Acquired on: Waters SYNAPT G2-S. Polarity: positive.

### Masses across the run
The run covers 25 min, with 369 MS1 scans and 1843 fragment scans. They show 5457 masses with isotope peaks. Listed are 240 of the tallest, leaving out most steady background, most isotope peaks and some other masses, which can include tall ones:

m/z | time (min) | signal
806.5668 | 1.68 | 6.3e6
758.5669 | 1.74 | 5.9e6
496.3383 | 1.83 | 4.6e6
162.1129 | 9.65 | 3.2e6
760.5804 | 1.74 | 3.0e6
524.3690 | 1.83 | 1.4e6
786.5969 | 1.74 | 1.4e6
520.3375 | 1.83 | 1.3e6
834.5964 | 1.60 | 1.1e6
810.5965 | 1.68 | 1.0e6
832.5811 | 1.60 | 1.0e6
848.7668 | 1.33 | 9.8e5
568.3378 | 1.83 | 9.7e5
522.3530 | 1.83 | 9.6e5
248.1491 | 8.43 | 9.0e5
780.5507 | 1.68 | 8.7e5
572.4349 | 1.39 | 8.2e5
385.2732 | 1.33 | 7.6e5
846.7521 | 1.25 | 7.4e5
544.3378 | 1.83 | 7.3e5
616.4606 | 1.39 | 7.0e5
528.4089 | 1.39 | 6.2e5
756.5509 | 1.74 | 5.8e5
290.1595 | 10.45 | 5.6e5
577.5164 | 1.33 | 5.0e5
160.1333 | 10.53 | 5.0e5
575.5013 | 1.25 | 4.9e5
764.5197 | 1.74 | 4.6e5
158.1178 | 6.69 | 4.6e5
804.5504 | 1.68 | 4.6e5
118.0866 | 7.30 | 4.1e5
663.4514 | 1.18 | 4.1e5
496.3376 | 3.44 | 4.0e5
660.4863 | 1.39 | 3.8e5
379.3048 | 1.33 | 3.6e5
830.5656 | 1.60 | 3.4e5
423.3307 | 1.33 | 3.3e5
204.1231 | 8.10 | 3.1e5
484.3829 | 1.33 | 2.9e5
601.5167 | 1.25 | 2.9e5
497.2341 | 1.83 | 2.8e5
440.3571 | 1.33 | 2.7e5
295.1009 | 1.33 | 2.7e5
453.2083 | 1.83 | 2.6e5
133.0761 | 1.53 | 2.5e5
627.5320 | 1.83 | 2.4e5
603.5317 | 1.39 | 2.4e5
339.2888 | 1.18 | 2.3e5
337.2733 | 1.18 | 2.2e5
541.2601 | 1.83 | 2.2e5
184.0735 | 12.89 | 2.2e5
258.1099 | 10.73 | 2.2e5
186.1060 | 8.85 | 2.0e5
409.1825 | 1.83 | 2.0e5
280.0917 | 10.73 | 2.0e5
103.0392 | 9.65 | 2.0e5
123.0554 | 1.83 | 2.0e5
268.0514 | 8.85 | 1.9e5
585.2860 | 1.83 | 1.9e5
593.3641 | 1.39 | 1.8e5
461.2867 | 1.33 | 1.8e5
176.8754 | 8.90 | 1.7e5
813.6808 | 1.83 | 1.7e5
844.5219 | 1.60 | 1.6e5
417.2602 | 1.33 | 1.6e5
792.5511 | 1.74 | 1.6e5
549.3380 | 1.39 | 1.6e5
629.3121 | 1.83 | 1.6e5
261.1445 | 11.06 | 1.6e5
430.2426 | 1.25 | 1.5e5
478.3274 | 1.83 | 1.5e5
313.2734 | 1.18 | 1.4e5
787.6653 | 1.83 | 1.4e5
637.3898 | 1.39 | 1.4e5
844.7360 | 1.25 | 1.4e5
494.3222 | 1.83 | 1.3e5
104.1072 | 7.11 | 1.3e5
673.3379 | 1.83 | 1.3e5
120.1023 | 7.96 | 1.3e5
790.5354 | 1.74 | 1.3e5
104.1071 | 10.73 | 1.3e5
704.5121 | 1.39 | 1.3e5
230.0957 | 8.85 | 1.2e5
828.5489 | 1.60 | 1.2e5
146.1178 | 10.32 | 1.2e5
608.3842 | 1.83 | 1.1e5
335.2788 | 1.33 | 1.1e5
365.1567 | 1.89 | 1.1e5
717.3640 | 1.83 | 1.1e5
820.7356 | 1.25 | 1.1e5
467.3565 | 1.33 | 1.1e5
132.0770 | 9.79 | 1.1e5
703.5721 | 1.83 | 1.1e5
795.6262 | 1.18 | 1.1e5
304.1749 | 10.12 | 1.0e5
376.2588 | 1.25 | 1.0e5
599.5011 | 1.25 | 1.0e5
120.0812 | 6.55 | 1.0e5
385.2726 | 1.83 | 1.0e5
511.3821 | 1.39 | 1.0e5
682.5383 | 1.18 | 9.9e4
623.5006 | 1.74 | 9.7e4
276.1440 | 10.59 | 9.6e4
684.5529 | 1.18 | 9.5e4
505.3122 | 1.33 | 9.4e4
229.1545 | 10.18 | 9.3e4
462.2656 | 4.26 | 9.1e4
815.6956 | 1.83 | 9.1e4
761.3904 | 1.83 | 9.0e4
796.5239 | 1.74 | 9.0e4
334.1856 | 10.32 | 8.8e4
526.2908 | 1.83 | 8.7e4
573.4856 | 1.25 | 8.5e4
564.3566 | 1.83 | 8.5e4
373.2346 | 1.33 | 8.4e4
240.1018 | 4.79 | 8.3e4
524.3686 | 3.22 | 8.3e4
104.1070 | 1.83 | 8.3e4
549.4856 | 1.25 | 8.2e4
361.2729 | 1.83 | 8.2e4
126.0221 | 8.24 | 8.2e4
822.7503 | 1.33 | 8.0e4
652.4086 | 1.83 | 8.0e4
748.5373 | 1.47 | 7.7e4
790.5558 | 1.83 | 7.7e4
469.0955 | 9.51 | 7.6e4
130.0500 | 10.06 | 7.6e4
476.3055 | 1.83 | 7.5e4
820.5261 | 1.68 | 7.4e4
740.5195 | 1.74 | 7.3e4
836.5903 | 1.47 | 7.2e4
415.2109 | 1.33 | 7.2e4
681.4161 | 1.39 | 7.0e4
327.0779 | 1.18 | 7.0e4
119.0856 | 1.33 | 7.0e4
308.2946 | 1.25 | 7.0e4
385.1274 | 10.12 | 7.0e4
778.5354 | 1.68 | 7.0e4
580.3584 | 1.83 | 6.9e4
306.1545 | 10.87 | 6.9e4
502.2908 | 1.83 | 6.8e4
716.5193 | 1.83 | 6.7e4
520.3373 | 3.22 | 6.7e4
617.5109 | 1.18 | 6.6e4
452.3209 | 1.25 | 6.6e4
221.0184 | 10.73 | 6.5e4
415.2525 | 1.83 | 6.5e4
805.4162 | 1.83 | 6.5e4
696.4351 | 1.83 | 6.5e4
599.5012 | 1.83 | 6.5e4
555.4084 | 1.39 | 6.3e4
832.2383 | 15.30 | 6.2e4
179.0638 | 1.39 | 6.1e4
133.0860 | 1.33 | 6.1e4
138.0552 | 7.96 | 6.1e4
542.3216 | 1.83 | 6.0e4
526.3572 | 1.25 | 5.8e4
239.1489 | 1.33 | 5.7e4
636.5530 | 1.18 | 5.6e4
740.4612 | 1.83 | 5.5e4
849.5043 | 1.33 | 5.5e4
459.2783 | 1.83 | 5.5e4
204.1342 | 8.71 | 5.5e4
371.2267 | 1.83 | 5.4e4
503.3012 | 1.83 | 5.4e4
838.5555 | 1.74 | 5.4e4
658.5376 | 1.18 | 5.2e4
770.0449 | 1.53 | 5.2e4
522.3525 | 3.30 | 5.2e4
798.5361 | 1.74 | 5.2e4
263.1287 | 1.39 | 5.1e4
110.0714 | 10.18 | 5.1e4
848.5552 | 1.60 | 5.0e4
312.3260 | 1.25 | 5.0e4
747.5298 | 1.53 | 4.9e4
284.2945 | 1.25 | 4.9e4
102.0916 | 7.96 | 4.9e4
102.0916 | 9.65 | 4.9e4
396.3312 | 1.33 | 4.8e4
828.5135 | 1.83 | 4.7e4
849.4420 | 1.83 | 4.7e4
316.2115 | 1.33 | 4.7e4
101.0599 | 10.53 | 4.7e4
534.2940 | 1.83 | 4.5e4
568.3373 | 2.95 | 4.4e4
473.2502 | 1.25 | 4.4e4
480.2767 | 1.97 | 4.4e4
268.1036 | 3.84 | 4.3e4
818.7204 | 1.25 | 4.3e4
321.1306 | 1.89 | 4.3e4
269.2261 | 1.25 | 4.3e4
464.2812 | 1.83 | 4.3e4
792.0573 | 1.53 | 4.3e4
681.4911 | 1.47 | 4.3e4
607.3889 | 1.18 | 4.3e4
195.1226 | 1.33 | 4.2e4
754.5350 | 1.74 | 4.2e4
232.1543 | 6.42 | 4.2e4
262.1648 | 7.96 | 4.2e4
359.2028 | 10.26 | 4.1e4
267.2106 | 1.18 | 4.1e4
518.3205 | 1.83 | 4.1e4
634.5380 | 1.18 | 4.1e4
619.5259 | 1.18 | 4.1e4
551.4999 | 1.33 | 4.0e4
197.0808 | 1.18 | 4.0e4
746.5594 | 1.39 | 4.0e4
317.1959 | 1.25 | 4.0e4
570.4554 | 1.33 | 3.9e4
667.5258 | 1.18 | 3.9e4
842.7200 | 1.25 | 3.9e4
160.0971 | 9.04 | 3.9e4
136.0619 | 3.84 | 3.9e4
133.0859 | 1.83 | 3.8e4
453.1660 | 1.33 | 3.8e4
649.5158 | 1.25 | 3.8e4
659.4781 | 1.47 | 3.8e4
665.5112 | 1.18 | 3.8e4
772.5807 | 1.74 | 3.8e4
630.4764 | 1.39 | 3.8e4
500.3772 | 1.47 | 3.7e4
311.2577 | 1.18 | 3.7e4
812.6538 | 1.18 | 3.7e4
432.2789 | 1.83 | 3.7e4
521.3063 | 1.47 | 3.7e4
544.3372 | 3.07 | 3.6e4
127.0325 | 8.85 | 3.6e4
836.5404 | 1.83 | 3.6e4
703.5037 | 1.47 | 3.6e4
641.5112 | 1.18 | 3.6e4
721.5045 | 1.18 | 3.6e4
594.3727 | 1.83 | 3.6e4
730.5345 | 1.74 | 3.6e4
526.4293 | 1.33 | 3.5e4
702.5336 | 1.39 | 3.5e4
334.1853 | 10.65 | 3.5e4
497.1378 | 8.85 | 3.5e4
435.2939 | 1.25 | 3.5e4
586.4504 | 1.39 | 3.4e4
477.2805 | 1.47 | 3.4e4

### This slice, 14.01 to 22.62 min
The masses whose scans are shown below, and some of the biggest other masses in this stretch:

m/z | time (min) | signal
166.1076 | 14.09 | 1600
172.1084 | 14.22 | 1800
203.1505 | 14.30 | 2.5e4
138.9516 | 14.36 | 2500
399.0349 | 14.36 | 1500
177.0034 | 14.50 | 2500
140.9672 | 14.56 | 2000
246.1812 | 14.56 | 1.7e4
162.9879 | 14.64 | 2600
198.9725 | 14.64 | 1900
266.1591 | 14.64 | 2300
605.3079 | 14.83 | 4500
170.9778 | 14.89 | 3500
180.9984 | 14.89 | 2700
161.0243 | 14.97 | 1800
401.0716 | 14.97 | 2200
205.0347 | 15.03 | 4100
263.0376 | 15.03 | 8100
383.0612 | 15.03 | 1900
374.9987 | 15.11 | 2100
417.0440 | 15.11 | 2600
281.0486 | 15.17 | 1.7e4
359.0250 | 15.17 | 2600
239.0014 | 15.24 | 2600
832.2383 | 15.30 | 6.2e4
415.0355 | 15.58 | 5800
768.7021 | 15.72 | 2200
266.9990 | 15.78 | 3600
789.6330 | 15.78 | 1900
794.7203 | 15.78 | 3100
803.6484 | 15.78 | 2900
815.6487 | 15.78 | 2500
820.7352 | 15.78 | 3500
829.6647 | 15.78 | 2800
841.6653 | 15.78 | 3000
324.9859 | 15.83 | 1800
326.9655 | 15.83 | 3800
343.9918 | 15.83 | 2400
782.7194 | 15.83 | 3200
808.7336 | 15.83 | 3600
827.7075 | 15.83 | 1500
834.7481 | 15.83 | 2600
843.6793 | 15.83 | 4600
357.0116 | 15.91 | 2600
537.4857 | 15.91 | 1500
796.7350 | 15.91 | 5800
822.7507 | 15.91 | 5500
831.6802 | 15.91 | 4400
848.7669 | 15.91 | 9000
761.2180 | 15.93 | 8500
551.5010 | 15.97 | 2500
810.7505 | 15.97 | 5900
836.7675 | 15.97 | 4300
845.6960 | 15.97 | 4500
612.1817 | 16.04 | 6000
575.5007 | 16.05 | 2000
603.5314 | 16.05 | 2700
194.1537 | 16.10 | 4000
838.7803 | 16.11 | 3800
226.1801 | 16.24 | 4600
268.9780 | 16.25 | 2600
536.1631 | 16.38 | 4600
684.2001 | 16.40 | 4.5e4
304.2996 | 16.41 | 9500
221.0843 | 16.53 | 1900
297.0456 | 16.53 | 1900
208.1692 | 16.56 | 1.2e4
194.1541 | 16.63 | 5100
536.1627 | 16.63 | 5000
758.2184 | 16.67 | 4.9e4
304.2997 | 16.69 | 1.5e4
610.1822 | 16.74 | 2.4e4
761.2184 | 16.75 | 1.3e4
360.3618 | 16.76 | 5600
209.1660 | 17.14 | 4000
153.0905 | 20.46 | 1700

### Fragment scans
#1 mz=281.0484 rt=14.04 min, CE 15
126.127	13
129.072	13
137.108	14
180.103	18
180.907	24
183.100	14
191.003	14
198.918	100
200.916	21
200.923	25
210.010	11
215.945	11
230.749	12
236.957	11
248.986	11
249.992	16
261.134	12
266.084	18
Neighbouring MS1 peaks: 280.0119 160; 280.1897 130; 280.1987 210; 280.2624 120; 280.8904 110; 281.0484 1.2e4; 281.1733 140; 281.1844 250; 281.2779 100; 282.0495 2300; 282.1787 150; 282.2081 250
Unassigned.

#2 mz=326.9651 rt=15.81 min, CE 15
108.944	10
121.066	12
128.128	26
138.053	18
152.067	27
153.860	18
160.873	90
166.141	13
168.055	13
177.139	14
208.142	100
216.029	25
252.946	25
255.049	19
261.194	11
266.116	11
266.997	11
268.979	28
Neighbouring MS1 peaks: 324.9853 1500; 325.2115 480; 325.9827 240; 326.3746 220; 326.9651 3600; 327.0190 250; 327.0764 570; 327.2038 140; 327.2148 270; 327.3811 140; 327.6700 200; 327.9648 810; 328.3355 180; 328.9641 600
No annotation.

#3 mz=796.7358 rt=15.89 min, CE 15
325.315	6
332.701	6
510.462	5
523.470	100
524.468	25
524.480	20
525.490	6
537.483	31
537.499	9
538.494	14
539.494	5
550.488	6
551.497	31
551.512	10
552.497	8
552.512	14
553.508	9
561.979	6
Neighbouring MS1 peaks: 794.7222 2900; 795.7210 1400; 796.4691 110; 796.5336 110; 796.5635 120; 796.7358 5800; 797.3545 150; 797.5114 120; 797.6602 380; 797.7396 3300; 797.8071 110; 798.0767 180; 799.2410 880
Ion formula C49H98NO6+; adduct and structure open. A better scan would help confirm this.

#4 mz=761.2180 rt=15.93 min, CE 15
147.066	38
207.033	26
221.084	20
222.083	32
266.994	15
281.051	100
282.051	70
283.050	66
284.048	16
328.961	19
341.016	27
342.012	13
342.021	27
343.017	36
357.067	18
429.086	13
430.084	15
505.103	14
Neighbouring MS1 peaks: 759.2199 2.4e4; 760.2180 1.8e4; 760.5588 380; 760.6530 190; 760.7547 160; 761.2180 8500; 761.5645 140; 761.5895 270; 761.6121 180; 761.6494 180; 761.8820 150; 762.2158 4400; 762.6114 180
Fragments with one fitting formula: 147.066 C6H11O4+.

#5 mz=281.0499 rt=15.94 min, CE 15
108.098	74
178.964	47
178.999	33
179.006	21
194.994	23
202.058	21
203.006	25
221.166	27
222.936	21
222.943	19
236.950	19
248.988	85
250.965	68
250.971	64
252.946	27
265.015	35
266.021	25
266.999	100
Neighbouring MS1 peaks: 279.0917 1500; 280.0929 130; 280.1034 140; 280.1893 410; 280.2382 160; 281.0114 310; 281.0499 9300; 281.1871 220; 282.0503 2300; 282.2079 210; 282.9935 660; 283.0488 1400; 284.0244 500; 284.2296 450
Tentative composition C20H10P+. May be an in-source fragment. Some main peaks are unassigned, so the spectrum may be mixed.

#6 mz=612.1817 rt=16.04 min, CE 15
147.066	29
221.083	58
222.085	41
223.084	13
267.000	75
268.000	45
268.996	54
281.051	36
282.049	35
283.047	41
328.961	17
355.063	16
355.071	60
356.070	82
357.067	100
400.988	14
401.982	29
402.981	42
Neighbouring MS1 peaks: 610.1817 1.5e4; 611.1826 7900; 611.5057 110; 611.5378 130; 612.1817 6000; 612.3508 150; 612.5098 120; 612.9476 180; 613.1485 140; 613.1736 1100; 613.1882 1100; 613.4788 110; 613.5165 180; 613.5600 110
Fragments with one fitting formula: 147.066 C6H11O4+.

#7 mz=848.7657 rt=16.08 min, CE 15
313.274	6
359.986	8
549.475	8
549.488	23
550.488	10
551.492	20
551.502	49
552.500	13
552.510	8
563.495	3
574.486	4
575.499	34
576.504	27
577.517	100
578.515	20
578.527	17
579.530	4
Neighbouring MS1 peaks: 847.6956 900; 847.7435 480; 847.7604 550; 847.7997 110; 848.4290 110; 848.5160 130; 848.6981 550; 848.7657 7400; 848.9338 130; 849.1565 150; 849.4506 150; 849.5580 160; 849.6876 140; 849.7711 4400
Ion formula C53H102NO6+; adduct and structure open.

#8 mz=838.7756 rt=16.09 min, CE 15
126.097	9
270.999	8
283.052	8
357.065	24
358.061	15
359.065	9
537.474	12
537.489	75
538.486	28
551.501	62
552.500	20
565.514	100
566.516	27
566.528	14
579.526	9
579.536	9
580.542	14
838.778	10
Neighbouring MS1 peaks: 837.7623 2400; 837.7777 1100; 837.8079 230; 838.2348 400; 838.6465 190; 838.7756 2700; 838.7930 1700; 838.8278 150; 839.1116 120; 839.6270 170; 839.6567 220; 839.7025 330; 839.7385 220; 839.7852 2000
Tentative composition C52H102NO6+. The selected precursor is its M+2 isotope peak. The spectrum may be mixed.

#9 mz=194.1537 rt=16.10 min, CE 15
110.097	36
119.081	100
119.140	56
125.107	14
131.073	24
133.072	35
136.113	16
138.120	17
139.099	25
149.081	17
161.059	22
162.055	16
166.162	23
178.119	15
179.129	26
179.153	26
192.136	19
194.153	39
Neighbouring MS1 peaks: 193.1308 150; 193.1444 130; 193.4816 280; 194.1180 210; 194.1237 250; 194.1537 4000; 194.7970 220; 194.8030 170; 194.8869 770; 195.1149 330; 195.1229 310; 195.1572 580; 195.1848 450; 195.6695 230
Tentative composition C12H20NO+. A better scan would help confirm this. Some main peaks are unassigned, so the spectrum may be mixed.

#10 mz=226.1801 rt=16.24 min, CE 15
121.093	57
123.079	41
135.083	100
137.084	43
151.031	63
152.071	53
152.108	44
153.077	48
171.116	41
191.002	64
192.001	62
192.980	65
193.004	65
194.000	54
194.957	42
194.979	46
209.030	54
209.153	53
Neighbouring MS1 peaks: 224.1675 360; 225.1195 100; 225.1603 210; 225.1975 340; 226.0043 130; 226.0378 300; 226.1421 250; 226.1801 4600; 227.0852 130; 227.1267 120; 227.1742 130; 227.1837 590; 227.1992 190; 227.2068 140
Tentative composition C13H24NO2+. A better scan would help confirm this. Some main peaks are unassigned, so the spectrum may be mixed.

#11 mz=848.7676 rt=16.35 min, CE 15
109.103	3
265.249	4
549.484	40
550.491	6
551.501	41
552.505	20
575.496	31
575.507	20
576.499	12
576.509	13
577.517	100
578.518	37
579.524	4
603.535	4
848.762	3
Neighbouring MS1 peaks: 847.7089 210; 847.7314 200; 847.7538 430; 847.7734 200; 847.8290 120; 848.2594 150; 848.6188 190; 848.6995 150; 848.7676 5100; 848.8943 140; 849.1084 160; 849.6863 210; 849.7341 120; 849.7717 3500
triacylglycerol; TG 50:2; C53H98O6; [M+NH4]+.
Annotated peaks:
603.535 C39H71O4+
848.762 C53H102NO6+ (precursor)

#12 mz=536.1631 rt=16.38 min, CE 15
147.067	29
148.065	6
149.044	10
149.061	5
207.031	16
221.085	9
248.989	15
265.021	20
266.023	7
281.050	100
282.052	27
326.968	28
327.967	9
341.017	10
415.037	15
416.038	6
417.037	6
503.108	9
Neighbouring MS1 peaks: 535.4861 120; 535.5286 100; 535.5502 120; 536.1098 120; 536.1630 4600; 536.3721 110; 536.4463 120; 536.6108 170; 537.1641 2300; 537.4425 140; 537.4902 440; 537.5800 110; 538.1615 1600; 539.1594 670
Likely siloxane background ion. Confidence 0.95.

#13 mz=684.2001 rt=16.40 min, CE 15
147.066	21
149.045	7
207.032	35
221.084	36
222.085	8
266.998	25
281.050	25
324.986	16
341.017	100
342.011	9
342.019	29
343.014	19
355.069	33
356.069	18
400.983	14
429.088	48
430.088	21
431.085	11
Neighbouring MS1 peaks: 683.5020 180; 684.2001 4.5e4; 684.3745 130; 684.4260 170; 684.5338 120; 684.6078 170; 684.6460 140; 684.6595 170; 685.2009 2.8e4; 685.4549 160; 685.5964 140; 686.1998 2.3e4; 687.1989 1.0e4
Fragments with one fitting formula: 149.045 C5H9O5+, 147.066 C6H11O4+.

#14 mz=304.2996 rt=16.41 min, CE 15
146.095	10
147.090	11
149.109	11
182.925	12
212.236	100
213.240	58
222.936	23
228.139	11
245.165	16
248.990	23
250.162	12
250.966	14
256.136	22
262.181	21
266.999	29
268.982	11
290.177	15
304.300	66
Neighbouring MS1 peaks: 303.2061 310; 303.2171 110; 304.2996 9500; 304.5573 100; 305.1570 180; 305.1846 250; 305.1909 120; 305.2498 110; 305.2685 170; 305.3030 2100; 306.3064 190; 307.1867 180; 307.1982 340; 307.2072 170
Tentative composition C21H38N+. A better scan would help confirm this. Some main peaks are unassigned, so the spectrum may be mixed.

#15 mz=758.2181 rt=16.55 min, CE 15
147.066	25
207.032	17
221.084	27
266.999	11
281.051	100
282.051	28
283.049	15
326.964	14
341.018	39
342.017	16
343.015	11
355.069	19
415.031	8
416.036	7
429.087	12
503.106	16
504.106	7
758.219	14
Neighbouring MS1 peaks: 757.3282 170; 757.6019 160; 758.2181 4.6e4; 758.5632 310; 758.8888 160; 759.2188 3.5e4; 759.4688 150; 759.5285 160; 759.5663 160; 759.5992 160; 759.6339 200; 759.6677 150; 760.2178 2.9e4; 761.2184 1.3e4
Fragments with one fitting formula: 147.066 C6H11O4+.

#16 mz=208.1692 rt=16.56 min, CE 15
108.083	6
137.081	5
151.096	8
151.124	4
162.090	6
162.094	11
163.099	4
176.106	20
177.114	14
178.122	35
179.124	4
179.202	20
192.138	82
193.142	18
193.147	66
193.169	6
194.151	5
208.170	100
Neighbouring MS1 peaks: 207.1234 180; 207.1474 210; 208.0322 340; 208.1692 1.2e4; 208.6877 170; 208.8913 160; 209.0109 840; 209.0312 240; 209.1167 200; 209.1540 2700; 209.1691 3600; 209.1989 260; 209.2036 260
Fragments with one fitting formula: 151.124 C9H15N2+, 137.081 C5H13O4+.

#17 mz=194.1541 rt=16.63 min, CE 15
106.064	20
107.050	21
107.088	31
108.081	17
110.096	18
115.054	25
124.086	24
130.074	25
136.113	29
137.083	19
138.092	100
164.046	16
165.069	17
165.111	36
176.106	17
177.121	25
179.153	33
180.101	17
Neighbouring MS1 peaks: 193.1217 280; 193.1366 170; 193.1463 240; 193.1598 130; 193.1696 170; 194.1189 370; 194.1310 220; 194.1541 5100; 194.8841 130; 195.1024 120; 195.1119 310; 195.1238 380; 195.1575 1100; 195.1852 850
Tentative composition C12H20NO+. A better scan would help confirm this. Some main peaks are unassigned, so the spectrum may be mixed.

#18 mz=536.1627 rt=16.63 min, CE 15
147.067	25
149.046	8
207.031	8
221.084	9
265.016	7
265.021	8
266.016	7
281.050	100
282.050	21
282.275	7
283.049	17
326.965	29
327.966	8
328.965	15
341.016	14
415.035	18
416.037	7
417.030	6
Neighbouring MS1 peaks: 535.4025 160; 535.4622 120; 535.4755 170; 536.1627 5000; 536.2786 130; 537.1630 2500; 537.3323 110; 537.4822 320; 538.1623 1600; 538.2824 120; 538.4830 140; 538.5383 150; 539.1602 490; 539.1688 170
Likely siloxane background ion. Confidence 0.95.

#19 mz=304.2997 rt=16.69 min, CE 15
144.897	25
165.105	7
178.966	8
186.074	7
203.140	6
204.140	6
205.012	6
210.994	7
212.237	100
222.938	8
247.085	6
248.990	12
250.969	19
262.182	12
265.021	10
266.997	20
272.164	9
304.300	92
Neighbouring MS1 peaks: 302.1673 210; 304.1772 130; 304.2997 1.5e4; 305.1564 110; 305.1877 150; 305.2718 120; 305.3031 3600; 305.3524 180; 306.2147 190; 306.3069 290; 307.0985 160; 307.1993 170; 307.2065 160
[M]+ of C21H38N; a weak lead is Benzododecinium, CCCCCCCCCCCC[N+](C)(C)Cc1ccccc1 or something close to it. Confidence 0.52. Class: Benzene and substituted derivatives. A better scan would help confirm this.
Annotated peaks:
212.237 C14H30N+ loss of C7H8
304.300 C21H38N+ (precursor)

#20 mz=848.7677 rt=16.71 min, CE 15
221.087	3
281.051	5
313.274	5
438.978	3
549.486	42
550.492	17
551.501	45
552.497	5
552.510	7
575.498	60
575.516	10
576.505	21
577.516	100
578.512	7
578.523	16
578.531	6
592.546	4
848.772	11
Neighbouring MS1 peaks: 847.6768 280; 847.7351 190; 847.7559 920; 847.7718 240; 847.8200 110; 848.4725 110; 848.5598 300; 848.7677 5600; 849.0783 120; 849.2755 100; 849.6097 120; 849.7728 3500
Tentative composition C53H102NO6+. This spectrum alone may not be enough to confirm it.

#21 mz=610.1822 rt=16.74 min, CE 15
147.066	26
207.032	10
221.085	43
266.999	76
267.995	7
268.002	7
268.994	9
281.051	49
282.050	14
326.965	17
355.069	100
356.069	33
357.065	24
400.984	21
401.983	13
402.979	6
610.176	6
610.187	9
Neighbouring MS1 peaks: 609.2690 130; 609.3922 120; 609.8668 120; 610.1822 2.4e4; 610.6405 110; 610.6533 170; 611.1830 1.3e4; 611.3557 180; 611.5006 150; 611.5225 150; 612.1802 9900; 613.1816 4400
Fragments with one fitting formula: 147.066 C6H11O4+.

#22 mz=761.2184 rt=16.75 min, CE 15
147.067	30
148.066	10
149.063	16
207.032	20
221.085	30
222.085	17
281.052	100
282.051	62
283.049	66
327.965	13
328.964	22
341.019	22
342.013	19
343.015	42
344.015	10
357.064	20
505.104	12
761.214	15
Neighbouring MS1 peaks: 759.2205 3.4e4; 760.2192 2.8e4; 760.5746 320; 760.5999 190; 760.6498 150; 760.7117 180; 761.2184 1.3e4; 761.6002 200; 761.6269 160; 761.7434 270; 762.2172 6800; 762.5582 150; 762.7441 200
Fragments with one fitting formula: 147.067 C7H7N4+.

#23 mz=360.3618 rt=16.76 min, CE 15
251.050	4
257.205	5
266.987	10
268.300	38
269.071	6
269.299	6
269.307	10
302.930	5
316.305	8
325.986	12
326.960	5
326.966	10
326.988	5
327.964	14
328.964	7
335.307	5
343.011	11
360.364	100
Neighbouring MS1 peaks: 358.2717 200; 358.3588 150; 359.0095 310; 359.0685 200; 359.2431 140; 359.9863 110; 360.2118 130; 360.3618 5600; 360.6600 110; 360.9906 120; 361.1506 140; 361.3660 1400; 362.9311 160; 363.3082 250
[M]+ of C25H46N; a weak lead is Cetalkonium, CCCCCCCCCCCCCCCC[N+](C)(C)Cc1ccccc1 or something close to it.

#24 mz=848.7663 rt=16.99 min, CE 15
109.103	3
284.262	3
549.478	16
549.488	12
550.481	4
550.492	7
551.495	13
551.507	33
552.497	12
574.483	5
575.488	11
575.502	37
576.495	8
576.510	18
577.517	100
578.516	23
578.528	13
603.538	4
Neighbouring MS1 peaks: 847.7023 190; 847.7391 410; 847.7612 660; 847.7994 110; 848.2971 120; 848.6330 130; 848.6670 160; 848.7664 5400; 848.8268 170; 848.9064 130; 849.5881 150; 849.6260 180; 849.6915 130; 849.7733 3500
Ion formula C53H102NO6+; adduct and structure open.

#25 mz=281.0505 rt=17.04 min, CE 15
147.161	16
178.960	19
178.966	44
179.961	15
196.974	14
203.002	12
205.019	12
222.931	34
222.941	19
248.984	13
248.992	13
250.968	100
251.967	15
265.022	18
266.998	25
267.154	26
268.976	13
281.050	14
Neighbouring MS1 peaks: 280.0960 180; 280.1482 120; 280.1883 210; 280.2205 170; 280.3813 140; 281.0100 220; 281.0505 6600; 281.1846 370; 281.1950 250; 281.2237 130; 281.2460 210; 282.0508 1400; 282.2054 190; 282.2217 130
No confident match or formula.

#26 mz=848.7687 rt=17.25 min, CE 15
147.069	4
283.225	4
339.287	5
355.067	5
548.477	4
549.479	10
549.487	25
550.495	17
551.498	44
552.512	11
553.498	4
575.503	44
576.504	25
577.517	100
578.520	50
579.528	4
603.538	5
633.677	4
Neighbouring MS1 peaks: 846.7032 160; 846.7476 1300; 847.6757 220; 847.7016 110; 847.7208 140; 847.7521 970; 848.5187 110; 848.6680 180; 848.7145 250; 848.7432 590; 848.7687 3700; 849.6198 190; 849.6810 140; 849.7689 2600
triacylglycerol; TG 50:2; C53H98O6; [M+NH4]+.
Annotated peaks:
549.487 C35H65O4+
575.503 C37H67O4+
603.538 C39H71O4+

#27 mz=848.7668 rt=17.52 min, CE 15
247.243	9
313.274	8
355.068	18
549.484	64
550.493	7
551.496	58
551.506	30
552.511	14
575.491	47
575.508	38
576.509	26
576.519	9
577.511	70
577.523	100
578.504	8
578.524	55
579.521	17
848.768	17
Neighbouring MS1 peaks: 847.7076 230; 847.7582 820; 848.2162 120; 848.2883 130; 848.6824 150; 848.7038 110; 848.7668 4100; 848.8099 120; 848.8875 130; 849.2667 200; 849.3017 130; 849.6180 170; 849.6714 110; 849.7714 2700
Tentative composition C53H102NO6+. This spectrum alone may not be enough to confirm it.

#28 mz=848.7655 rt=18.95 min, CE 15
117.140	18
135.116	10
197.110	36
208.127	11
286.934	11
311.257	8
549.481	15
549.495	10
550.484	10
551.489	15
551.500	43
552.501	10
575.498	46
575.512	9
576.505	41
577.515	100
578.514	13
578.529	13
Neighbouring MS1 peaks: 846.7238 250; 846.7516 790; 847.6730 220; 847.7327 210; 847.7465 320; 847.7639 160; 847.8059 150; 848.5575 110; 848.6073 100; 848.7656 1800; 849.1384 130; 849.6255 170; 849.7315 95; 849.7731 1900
Ion formula C53H102NO6+; adduct and structure open. A better scan would help confirm this. The spectrum may be mixed.

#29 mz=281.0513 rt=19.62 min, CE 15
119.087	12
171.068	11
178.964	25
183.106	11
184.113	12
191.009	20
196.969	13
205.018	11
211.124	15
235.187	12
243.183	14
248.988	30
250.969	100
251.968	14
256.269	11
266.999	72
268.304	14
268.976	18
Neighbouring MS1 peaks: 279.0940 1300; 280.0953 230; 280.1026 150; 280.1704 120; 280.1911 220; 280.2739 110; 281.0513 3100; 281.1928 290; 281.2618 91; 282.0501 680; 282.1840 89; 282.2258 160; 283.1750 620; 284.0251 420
No annotation.

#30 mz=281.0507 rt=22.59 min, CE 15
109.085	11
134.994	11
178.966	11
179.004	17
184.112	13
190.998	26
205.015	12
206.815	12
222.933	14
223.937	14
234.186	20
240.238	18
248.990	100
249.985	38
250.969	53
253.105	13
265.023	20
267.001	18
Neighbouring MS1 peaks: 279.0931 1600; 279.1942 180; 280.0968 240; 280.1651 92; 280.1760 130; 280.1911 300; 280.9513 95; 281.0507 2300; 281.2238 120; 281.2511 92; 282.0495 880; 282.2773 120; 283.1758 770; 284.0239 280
Neutral losses: C6H10O4 to 134.994.

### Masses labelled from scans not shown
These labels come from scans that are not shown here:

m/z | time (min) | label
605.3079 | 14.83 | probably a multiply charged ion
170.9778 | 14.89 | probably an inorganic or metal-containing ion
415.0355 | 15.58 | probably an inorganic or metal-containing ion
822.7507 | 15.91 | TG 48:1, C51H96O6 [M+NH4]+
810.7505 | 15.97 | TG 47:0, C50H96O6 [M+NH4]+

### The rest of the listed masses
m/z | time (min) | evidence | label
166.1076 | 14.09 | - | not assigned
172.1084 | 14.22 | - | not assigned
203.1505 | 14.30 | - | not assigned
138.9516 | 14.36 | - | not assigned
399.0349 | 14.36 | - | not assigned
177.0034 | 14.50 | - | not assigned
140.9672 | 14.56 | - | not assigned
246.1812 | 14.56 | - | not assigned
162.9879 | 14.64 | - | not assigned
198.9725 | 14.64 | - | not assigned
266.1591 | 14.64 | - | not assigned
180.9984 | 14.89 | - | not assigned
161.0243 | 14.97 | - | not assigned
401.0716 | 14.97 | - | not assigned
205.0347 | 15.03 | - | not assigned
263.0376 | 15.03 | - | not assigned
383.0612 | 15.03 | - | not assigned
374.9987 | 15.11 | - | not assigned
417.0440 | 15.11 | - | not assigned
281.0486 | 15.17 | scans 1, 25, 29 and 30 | not assigned
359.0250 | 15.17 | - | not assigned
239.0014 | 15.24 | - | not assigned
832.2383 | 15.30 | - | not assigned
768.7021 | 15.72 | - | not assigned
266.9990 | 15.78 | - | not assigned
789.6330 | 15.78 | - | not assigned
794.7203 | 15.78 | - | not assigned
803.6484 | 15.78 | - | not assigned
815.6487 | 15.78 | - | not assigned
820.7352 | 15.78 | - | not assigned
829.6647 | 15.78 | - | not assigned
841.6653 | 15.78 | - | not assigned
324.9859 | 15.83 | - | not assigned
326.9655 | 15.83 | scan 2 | not assigned
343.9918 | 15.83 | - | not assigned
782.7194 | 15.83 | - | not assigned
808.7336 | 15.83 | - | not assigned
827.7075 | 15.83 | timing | probably [M+Na]+ of the molecule that gives 822.7507 (TG 48:1)
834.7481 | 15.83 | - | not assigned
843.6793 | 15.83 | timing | probably [M+K]+ of the molecule that gives 822.7507 (TG 48:1)
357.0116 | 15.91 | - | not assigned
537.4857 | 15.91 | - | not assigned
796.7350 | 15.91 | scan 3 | probably C49H98NO6+
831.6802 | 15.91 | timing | probably [M+K]+ of the molecule that gives 810.7505 (TG 47:0)
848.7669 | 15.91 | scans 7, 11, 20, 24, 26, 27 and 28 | TG 50:2, C53H98O6 [M+NH4]+
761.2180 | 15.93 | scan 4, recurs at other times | not assigned (perhaps background, or a peak's tail)
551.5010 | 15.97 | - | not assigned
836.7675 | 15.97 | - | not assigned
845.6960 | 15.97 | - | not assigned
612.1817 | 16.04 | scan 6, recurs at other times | not assigned (perhaps background, or a peak's tail)
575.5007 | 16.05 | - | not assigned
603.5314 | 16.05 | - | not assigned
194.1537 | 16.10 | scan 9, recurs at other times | tentatively C12H20NO+ (the spectrum may be mixed) (perhaps background, or a peak's tail)
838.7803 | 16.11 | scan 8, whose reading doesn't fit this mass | not assigned
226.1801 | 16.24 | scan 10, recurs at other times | tentatively C13H24NO2+ (the spectrum may be mixed) (perhaps background, or a peak's tail)
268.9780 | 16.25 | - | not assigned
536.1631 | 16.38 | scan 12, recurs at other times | probably a siloxane background ion (perhaps background, or a peak's tail)
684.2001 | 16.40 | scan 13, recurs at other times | not assigned (perhaps background, or a peak's tail)
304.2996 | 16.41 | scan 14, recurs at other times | tentatively C21H38N+ (the spectrum may be mixed) (perhaps background, or a peak's tail)
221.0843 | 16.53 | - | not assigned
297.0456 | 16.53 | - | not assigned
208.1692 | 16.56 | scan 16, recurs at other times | not assigned (perhaps background, or a peak's tail)
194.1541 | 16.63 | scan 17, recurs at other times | tentatively C12H20NO+ (the spectrum may be mixed) (perhaps background, or a peak's tail)
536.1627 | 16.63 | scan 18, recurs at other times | probably a siloxane background ion (perhaps background, or a peak's tail)
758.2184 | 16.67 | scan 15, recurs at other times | not assigned (perhaps background, or a peak's tail)
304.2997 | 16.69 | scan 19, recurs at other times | tentatively Benzododecinium or an isomer, C21H38N [M]+, usually a lab contaminant (perhaps background, or a peak's tail)
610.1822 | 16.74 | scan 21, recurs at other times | not assigned (perhaps background, or a peak's tail)
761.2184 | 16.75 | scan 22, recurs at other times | not assigned (perhaps background, or a peak's tail)
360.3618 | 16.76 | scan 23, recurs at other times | tentatively Cetalkonium or an isomer, C25H46N [M]+, usually a lab contaminant (perhaps background, or a peak's tail)
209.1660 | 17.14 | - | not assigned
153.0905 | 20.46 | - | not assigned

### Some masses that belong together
- At 15.91 min, 3 masses probably come from one molecule, TG 48:1 (C51H96O6): 822.7507 [M+NH4]+, 827.7075 [M+Na]+ and 843.6793 [M+K]+.
- At 15.97 min, 2 masses probably come from one molecule, TG 47:0 (C50H96O6): 810.7505 [M+NH4]+ and 831.6802 [M+K]+.